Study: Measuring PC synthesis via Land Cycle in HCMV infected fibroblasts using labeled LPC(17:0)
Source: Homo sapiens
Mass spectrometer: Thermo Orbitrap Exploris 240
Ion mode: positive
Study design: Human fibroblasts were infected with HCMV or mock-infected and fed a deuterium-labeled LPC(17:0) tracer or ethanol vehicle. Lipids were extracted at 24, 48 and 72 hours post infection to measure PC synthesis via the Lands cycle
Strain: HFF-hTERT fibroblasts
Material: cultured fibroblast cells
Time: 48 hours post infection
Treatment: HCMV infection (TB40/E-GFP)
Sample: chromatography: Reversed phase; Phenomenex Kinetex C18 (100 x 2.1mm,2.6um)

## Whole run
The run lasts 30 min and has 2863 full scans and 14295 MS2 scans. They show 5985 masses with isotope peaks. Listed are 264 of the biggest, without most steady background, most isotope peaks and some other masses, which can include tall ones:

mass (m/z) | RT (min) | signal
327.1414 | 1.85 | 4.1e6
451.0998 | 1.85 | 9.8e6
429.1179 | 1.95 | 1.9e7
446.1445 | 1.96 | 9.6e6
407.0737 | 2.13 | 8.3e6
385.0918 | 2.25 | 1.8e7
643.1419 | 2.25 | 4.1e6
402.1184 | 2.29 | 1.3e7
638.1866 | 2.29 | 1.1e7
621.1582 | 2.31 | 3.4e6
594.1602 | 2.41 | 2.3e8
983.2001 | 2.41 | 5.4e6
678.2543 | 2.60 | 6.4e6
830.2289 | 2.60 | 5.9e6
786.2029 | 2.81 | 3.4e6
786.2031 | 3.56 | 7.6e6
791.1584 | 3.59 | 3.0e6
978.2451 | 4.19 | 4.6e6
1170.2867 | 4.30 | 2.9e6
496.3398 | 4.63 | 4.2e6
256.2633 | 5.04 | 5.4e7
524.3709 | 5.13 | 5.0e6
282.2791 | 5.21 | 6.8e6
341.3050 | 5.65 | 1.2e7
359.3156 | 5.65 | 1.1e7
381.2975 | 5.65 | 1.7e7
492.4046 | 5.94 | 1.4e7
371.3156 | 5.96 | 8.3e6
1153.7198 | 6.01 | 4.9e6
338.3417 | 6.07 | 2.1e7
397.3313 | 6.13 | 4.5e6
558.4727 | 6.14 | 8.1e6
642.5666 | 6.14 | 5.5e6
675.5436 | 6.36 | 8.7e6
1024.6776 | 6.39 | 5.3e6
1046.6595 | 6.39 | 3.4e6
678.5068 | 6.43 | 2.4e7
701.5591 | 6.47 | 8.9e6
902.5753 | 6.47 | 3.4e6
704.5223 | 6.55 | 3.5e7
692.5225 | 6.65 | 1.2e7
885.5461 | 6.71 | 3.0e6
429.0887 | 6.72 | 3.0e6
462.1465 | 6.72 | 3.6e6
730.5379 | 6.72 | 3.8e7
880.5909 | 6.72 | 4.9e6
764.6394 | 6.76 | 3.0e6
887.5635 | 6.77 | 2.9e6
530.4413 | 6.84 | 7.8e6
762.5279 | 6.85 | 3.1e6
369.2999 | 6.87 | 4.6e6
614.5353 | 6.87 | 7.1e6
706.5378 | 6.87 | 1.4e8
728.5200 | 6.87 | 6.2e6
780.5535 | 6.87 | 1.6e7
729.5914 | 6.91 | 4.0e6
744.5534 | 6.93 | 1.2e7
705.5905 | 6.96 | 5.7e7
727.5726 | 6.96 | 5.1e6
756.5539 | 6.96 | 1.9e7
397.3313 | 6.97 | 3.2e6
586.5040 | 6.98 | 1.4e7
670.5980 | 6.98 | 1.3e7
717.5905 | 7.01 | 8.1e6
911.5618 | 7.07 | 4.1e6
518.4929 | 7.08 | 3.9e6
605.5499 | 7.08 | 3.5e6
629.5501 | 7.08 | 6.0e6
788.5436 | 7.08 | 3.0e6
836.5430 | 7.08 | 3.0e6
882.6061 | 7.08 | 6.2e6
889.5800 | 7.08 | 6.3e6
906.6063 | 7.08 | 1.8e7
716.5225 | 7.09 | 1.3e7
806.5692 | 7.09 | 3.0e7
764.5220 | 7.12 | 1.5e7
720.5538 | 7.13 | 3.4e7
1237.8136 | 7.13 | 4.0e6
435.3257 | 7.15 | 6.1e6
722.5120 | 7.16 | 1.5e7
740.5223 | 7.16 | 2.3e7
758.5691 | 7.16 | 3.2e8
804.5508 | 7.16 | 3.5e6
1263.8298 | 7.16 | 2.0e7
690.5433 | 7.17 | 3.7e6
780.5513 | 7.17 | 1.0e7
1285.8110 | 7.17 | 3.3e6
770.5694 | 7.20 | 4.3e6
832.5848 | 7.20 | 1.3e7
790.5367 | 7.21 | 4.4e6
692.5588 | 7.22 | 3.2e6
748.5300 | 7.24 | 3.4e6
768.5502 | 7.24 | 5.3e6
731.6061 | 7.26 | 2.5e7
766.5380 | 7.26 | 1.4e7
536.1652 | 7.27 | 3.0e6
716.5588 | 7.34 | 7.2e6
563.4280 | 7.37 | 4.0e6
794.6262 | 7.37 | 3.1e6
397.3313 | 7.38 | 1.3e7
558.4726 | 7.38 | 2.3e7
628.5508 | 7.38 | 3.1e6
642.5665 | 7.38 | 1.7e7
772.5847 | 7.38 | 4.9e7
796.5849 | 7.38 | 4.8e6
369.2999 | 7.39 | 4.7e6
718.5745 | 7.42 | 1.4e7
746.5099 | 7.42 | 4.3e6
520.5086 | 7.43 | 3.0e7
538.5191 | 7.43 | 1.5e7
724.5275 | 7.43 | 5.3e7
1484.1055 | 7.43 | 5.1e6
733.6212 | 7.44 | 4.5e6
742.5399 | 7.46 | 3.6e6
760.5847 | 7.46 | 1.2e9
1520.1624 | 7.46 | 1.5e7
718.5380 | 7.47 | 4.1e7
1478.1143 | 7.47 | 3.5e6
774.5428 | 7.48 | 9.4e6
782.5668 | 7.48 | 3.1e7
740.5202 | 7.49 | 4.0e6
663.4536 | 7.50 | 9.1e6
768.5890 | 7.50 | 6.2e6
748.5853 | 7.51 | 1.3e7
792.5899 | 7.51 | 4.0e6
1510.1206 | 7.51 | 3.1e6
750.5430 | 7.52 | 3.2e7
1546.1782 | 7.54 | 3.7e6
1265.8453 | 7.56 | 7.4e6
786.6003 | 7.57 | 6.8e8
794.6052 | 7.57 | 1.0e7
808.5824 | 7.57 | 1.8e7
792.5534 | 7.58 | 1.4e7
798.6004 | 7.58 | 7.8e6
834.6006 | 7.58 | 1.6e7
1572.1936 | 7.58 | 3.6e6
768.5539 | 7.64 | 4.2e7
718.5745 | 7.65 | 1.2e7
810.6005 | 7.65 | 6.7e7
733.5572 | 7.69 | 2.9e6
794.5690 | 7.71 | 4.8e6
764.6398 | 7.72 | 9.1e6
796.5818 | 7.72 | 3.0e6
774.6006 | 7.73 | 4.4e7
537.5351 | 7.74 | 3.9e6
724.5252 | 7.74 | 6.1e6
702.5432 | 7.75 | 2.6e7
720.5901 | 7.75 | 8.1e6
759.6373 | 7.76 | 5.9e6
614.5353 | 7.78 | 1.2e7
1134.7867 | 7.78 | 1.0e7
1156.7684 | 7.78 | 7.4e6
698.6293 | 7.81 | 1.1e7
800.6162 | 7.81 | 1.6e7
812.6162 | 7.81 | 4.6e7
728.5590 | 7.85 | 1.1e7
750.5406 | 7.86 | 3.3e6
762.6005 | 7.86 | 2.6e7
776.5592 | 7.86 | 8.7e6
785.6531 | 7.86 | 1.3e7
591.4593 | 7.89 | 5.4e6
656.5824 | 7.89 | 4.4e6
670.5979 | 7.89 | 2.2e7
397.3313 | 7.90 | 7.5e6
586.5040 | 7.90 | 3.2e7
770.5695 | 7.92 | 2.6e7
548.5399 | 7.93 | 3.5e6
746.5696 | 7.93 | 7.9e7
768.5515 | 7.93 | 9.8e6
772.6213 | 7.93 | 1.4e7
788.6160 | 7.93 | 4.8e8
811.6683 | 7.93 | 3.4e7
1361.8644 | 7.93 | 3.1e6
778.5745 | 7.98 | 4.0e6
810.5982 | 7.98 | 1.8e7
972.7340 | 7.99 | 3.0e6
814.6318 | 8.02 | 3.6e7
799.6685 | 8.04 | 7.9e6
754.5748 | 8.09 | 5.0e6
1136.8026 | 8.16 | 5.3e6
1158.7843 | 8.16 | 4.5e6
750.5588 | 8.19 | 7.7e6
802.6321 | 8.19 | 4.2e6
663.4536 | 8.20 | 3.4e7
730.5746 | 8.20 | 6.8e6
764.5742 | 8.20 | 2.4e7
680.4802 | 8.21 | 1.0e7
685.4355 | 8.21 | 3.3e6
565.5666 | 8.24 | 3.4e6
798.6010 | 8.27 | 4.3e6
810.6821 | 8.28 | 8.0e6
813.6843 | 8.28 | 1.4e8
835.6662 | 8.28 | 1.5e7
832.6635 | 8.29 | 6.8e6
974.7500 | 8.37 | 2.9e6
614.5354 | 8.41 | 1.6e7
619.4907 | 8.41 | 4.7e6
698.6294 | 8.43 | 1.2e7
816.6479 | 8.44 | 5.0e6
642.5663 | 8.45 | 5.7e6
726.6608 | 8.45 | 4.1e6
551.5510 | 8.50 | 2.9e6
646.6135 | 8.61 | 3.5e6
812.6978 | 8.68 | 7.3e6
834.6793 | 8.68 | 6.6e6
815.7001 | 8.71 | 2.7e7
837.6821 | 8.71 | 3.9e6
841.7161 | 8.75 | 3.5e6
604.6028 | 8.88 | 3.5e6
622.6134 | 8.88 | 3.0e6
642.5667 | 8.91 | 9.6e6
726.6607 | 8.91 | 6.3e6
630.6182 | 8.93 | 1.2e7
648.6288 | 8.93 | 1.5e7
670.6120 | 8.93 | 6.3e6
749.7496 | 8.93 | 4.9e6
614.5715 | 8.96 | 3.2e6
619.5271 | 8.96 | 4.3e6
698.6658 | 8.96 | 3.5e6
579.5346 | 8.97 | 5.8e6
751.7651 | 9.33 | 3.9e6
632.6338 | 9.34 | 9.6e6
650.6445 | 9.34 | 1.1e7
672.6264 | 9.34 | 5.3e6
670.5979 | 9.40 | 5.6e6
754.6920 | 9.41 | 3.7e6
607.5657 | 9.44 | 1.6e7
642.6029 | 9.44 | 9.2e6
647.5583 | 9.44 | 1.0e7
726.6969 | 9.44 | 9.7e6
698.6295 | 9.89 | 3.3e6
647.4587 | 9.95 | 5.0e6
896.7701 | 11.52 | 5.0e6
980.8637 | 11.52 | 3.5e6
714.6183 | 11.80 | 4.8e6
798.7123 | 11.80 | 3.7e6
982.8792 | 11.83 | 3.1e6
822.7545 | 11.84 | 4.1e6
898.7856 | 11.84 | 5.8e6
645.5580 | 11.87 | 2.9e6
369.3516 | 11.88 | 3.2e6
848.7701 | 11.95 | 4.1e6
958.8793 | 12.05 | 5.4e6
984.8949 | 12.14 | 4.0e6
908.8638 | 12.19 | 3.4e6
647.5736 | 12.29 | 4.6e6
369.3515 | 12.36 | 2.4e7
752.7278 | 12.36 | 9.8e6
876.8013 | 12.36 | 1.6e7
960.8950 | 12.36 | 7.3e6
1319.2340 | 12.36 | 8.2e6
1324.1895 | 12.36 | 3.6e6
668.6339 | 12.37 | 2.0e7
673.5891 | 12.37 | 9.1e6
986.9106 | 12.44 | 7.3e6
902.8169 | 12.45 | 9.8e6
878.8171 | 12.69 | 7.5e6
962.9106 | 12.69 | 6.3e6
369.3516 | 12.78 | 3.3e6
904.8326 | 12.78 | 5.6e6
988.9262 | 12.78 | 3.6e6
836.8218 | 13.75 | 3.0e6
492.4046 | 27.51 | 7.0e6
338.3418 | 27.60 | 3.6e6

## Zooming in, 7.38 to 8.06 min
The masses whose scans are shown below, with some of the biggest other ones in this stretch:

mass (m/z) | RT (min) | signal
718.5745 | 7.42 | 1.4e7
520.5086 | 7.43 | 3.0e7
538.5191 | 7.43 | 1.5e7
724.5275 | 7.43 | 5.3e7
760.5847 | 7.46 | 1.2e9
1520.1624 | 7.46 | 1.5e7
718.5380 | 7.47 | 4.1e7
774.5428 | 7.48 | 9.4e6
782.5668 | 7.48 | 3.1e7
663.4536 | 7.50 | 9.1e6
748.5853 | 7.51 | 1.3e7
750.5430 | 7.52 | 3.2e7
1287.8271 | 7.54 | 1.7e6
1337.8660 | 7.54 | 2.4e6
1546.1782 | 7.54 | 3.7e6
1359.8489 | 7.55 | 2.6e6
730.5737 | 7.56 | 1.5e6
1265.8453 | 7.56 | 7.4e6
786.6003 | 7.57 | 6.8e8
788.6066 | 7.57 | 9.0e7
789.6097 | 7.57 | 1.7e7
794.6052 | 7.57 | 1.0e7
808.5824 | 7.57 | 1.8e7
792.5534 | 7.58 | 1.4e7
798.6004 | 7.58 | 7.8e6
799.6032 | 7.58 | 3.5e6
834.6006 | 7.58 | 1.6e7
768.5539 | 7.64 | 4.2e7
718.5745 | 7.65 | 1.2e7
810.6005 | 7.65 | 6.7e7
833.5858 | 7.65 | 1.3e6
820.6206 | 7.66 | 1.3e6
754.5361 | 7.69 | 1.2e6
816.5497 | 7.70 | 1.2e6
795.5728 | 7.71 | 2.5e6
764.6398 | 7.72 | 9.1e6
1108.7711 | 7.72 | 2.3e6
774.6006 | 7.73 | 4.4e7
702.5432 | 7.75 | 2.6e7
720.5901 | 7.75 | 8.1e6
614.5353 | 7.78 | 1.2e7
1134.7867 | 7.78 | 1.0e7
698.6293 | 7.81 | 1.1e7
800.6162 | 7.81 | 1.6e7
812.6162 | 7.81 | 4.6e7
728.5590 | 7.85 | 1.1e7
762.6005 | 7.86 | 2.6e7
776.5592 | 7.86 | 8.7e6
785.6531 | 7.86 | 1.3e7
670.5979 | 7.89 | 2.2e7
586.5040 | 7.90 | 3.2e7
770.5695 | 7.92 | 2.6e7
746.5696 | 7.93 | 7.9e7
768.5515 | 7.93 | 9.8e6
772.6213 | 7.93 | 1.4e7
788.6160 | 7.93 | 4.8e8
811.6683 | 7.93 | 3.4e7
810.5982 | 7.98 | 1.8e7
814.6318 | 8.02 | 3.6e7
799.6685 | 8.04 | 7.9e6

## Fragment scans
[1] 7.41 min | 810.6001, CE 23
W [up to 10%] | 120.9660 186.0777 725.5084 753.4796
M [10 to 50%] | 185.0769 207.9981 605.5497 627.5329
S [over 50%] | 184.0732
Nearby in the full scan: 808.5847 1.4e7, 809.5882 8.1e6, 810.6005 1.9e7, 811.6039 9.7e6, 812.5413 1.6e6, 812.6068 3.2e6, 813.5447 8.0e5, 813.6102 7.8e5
Assigned ions: 627.5329 C41H71O4+, 605.5497 C39H73O4+, 184.0732 C5H15NO4P+. phosphatidylcholine; PC 38:4; C46H84NO8P; [M+H]+.

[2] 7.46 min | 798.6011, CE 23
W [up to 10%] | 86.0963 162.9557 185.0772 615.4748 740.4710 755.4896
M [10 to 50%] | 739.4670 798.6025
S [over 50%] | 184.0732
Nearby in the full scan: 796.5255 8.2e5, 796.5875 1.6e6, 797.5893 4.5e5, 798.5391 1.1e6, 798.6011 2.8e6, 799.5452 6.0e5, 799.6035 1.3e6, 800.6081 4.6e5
Ion formula probably C45H85NO8P+. Class: Glycerophospholipids.

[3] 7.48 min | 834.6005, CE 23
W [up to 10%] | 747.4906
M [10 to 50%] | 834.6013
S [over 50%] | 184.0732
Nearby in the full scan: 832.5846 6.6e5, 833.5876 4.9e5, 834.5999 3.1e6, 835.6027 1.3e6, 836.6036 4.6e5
C48H85NO8P+; most likely C48H84NO8P as [M+H]+. No structure assigned. Class: Glycerophospholipids.

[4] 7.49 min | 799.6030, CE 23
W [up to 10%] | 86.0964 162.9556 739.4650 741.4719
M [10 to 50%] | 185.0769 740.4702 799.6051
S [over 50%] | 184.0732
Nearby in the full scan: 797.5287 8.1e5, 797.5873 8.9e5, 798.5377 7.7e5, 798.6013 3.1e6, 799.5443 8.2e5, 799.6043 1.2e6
Ion formula probably C45H85NO8P+.

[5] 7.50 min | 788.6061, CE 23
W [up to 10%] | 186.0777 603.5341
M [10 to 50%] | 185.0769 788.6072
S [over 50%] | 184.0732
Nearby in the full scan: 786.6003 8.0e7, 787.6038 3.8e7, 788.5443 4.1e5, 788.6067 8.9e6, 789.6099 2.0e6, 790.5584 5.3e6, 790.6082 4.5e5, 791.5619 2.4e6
The ion is C44H85NO8P+. Class: Glycerophospholipids. What was isolated is the M+2 isotope of that ion.

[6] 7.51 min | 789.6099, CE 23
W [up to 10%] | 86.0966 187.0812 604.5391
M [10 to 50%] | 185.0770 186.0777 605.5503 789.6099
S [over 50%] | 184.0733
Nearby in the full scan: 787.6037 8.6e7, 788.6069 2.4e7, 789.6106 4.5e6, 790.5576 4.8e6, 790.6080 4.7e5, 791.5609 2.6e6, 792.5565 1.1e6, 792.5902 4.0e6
Ion formula probably C43H86N2O8P+.

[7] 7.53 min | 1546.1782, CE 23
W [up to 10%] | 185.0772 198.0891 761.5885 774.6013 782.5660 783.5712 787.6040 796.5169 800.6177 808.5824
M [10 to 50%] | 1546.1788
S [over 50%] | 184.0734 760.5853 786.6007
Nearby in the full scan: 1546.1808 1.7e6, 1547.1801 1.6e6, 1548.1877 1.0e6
Ion formula probably C84H168N2NaO16P2+. This ion alone may not settle the call.

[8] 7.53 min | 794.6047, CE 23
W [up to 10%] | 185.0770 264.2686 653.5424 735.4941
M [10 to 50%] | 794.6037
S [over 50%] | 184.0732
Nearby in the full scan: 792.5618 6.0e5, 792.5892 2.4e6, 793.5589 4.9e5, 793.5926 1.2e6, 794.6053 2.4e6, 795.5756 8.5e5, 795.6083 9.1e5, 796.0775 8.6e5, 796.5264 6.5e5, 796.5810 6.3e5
ether phosphatidylcholine; PC O-38:5; C46H84NO7P; [M+H]+.

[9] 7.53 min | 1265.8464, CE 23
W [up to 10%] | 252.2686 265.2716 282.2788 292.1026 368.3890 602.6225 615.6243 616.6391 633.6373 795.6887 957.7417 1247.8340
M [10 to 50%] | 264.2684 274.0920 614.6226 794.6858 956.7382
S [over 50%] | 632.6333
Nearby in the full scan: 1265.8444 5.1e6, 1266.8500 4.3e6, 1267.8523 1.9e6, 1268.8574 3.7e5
Assigned product ions: 1247.8340 C65H119N2O20+, 956.7382 C54H102NO12+, 794.6858 C48H92NO7+, 292.1026 C11H18NO8+, 274.0920 C11H16NO7+, 264.2684 C18H34N+. The ion is C65H121N2O21+. Some main peaks are unassigned, so the spectrum may be mixed.

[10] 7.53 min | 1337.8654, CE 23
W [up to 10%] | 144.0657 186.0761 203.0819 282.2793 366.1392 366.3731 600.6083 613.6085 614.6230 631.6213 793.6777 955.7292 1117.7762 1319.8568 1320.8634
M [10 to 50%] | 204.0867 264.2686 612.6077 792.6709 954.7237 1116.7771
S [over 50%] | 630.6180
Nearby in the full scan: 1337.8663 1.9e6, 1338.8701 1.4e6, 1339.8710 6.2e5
The ion is C68H125N2O23+. Some main peaks are unassigned, so the spectrum may be mixed.

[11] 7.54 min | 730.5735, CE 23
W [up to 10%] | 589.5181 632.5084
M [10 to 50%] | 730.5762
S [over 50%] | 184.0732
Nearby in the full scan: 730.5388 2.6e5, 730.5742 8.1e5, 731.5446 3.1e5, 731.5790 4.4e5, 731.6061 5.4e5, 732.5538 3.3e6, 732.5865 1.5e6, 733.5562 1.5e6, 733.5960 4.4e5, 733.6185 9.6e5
Ion formula probably C41H81NO7P+.

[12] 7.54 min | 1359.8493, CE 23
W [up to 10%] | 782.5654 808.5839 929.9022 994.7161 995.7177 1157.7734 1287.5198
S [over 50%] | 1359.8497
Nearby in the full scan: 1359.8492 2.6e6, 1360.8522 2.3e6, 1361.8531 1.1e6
[M+Na]+ of C68H124N2O23; a weak lead is GA1 d18:1/24:1, CCCCCCCCC=CCCCCCCCCCCCCCC(=O)NC(COC1OC(CO)C(OC2OC(CO)C(OC3OC(CO)C(O)C(OC4OC(CO)C(O)C(O)C4O)C3NC(C)=O)C(O)C2O)C(O)C1O)C(O)C=CCCCCCCCCCCCCC or something close to it. Class: Sphingolipids. This ion alone may not settle the call.

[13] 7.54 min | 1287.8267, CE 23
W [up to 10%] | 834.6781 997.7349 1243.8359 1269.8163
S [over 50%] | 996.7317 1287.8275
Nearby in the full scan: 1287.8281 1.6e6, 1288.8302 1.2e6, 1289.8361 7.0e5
C65H120N2NaO21+; most likely C65H120N2O21 as [M+Na]+. No structure assigned. Class: Sphingolipids.
Candidates for C65H120N2O21 [M+Na]+, with the chance of each: GM3 d18:1/24:0, CCCCCCCCCCCCCC=CC(O)C(COC1OC(CO)C(OC2OC(CO)C(O)C(OC3(C(=O)O)CC(O)C(NC(C)=O)C(C(O)C(O)CO)O3)C2O)C(O)C1O)NC(=O)CCCCCCCCCCCCCCCCCCCCCCC, p=0.14; CCCCCCCCCCCCCCCCCCCCCC=CC(O)C(COC1OC(CO)C(OC2OC(CO)C(O)C(OC3(C(=O)O)CC(O)C(NC(C)=O)C(C(O)C(O)CO)O3)C2O)C(O)C1O)NC(=O)CCCCCCCCCCCCCCC, p=0.05; CCCCCCCCCCCCCCCCCCCC=CC(O)C(COC1OC(CO)C(OC2OC(CO)C(O)C(OC3(C(=O)O)CC(O)C(NC(C)=O)C(C(O)C(O)CO)O3)C2O)C(O)C1O)NC(=O)CCCCCCCCCCCCCCCCC, p=0.04; GM3 d20:1/22:0, CCCCCCCCCCCCCCCC=CC(O)C(COC1OC(CO)C(OC2OC(CO)C(O)C(OC3(C(=O)O)CC(O)C(NC(C)=O)C(C(O)C(O)CO)O3)C2O)C(O)C1O)NC(=O)CCCCCCCCCCCCCCCCCCCCC, p=0.03; none of these, p=0.74

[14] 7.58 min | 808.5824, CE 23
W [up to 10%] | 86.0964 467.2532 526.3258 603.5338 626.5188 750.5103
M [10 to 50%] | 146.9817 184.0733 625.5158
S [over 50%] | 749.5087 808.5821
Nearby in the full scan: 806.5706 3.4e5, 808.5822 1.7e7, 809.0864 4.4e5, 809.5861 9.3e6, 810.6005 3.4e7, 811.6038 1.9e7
The ion is C44H84NNaO8P+. Class: Glycerophospholipids.

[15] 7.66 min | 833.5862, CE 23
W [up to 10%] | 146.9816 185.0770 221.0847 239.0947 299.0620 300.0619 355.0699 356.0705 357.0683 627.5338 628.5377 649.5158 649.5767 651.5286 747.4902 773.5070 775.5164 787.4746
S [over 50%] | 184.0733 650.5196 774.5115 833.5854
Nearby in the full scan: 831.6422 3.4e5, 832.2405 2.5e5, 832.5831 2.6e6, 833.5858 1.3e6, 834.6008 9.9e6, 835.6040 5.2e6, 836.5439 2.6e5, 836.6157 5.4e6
Mass differences fit C3H9N to 774.5115. Ion formula probably C46H84NNaO8P+. Class: Glycerophospholipids. What was isolated is the M+1 isotope of that ion.

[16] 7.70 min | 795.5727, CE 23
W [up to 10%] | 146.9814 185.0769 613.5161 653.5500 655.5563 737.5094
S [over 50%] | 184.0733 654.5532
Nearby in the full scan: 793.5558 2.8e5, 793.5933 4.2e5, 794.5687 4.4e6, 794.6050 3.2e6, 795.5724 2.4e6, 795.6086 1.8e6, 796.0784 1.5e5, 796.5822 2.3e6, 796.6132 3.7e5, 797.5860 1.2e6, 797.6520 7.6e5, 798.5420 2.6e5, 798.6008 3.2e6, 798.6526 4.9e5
Mass differences fit C2H8NO4P to 654.5532. The ion is C45H81NO8P+. What was isolated is the M+1 isotope of that ion.

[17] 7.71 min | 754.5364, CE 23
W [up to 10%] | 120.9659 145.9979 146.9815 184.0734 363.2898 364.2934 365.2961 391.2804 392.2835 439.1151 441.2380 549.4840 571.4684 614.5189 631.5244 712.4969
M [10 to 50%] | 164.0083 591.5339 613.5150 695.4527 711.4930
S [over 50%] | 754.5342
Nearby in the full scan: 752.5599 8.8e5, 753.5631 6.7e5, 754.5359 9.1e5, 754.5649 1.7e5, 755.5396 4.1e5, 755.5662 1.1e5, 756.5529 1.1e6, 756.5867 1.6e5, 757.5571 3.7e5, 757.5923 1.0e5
The ion is C40H78NNaO8P+. Class: Glycerophospholipids.

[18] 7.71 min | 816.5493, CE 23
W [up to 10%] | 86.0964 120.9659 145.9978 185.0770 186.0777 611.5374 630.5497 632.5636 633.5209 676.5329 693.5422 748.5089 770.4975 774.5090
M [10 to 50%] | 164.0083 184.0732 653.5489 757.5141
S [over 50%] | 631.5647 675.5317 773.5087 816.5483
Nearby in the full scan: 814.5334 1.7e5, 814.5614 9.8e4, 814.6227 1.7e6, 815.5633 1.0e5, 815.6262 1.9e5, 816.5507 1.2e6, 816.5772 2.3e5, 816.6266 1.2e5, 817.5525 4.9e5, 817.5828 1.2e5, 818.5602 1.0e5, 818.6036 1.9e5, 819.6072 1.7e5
Assigned ions: 773.5087 C43H75NaO8P+, 164.0083 C2H8NNaO4P+. Ion formula probably C45H80NNaO8P+. Class: Glycerophospholipids.

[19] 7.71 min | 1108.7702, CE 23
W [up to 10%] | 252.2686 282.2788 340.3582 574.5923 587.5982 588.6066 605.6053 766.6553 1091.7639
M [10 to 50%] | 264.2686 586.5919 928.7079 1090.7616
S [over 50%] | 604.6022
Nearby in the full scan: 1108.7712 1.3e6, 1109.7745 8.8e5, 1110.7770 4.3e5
Mass differences fit C6H12O6 to 928.7079. The ion is C58H110NO18+. Some main peaks are unassigned, so the spectrum may be mixed.

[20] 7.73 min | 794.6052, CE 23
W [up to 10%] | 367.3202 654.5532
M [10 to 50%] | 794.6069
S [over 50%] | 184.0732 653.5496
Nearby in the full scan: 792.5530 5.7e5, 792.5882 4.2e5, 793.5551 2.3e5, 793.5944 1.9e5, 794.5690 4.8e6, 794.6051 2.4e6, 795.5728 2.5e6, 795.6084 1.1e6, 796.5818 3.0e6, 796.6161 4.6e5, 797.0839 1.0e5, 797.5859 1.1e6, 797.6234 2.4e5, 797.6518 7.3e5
A weak lead: PC O-38:5, C46H84NO7P, [M+H]+. The spectrum may be mixed.

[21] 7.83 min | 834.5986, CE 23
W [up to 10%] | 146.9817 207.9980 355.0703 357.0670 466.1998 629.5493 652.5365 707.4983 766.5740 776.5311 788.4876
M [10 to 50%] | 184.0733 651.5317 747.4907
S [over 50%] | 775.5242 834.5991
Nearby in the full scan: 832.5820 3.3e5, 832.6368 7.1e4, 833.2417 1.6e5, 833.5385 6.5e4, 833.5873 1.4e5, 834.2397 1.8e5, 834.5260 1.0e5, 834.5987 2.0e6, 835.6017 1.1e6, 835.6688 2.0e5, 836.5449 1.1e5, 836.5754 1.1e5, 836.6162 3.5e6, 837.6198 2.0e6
Mass differences fit C3H9N to 775.5242. Assigned ions: 775.5242 C43H77NaO8P+, 146.9817 C2H5NaO4P+. Ion formula probably C46H86NNaO8P+. Class: Glycerophospholipids.

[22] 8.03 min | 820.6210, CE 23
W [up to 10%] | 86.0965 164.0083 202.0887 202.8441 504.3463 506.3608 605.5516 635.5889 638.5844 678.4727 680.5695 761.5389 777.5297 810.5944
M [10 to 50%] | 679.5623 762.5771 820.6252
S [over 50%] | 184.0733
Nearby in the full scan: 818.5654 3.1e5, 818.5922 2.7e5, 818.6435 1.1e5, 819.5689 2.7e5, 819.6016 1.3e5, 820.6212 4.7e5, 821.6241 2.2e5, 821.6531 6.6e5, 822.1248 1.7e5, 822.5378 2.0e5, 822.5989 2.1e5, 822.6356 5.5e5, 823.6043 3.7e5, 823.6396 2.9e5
C48H87NO7P+; most likely C48H86NO7P as [M+H]+. No structure assigned. Class: Glycerophospholipids.

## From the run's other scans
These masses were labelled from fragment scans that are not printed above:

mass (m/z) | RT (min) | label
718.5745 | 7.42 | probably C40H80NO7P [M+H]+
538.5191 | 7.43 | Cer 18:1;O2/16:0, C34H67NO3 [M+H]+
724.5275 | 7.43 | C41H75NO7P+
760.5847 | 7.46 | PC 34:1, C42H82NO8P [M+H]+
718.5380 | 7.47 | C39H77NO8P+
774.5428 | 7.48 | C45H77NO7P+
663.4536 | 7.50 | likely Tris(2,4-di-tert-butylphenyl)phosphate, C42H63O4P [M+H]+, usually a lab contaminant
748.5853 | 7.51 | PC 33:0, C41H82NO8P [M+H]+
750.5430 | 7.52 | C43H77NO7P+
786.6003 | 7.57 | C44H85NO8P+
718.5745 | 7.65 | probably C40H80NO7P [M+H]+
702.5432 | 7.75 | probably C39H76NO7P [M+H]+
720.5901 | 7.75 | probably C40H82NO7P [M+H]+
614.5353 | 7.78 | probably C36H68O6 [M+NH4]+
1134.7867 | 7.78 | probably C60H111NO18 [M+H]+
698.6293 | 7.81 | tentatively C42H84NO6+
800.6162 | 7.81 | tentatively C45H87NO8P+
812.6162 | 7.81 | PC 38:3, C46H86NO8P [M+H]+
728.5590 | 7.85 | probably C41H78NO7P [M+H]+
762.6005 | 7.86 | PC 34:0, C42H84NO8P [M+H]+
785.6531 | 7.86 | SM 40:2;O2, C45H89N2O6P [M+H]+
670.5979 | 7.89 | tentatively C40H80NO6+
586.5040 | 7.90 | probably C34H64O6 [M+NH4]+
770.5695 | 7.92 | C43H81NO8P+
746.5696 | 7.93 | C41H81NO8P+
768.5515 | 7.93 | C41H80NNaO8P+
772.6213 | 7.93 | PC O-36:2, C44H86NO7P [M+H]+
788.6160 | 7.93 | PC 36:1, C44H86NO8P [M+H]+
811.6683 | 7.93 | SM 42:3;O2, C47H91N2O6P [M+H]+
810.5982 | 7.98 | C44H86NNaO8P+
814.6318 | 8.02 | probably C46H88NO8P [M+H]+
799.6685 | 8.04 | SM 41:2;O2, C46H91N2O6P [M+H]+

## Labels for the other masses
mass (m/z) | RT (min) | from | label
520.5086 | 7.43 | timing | probably [M+H-H2O]+ of the molecule that gives 538.5191 (Cer 18:1;O2/16:0)
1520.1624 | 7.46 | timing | probably [2M+H]+ of the molecule that gives 760.5847 (PC 34:1)
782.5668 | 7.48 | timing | probably [M+Na]+ of the molecule that gives 760.5847 (PC 34:1)
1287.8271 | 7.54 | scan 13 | probably C65H120N2O21 [M+Na]+
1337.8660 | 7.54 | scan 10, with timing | probably [M+H]+ of the molecule that gives 1359.8489 (tentatively GA1 d18:1/24:1 or an isomer)
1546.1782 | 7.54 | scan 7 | tentatively C84H168N2NaO16P2+
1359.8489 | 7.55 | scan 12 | tentatively GA1 d18:1/24:1 or an isomer, C68H124N2O23 [M+Na]+
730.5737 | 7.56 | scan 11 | tentatively C41H81NO7P+
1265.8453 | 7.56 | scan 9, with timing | probably [M+H]+ of the molecule that gives 1287.8271 (C65H120N2O21)
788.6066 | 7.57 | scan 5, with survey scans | probably an isotope peak of 786.6003
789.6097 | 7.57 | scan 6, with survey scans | probably an isotope peak of 786.6003, and not the ion that its scan alone suggests
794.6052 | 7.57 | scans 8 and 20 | PC O-38:5, C46H84NO7P [M+H]+
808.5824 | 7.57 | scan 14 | C44H84NNaO8P+
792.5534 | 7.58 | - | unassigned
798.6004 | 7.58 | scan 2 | tentatively C45H85NO8P+
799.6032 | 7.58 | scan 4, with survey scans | probably an isotope peak of 798.6004
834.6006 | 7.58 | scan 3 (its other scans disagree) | probably C48H84NO8P [M+H]+
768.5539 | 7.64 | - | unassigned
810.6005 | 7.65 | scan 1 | PC 38:4, C46H84NO8P [M+H]+
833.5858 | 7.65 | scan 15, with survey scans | probably an isotope peak of 832.5827
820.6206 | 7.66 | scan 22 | probably C48H86NO7P [M+H]+
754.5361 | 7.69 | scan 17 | C40H78NNaO8P+
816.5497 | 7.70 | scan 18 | tentatively C45H80NNaO8P+
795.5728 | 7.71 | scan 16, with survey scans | probably an isotope peak of 794.5690
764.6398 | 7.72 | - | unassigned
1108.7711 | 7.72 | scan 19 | probably C58H110NO18+ (the spectrum may be mixed)
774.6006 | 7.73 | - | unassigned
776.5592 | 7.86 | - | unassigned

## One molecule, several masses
- At 7.43 min, 2 masses probably come from one molecule, Cer 18:1;O2/16:0 (C34H67NO3): 538.5191 [M+H]+ and 520.5086 [M+H-H2O]+.
- At 7.46 min, 3 masses probably come from one molecule, PC 34:1 (C42H82NO8P): 760.5847 [M+H]+, 782.5668 [M+Na]+ and 1520.1624 [2M+H]+.
- At 7.54 min, 2 masses probably come from one molecule, C65H120N2O21: 1287.8271 [M+Na]+ and 1265.8453 [M+H]+.
- At 7.55 min, 2 masses probably come from one molecule, tentatively GA1 d18:1/24:1 or an isomer (C68H124N2O23): 1359.8489 [M+Na]+ and 1337.8660 [M+H]+.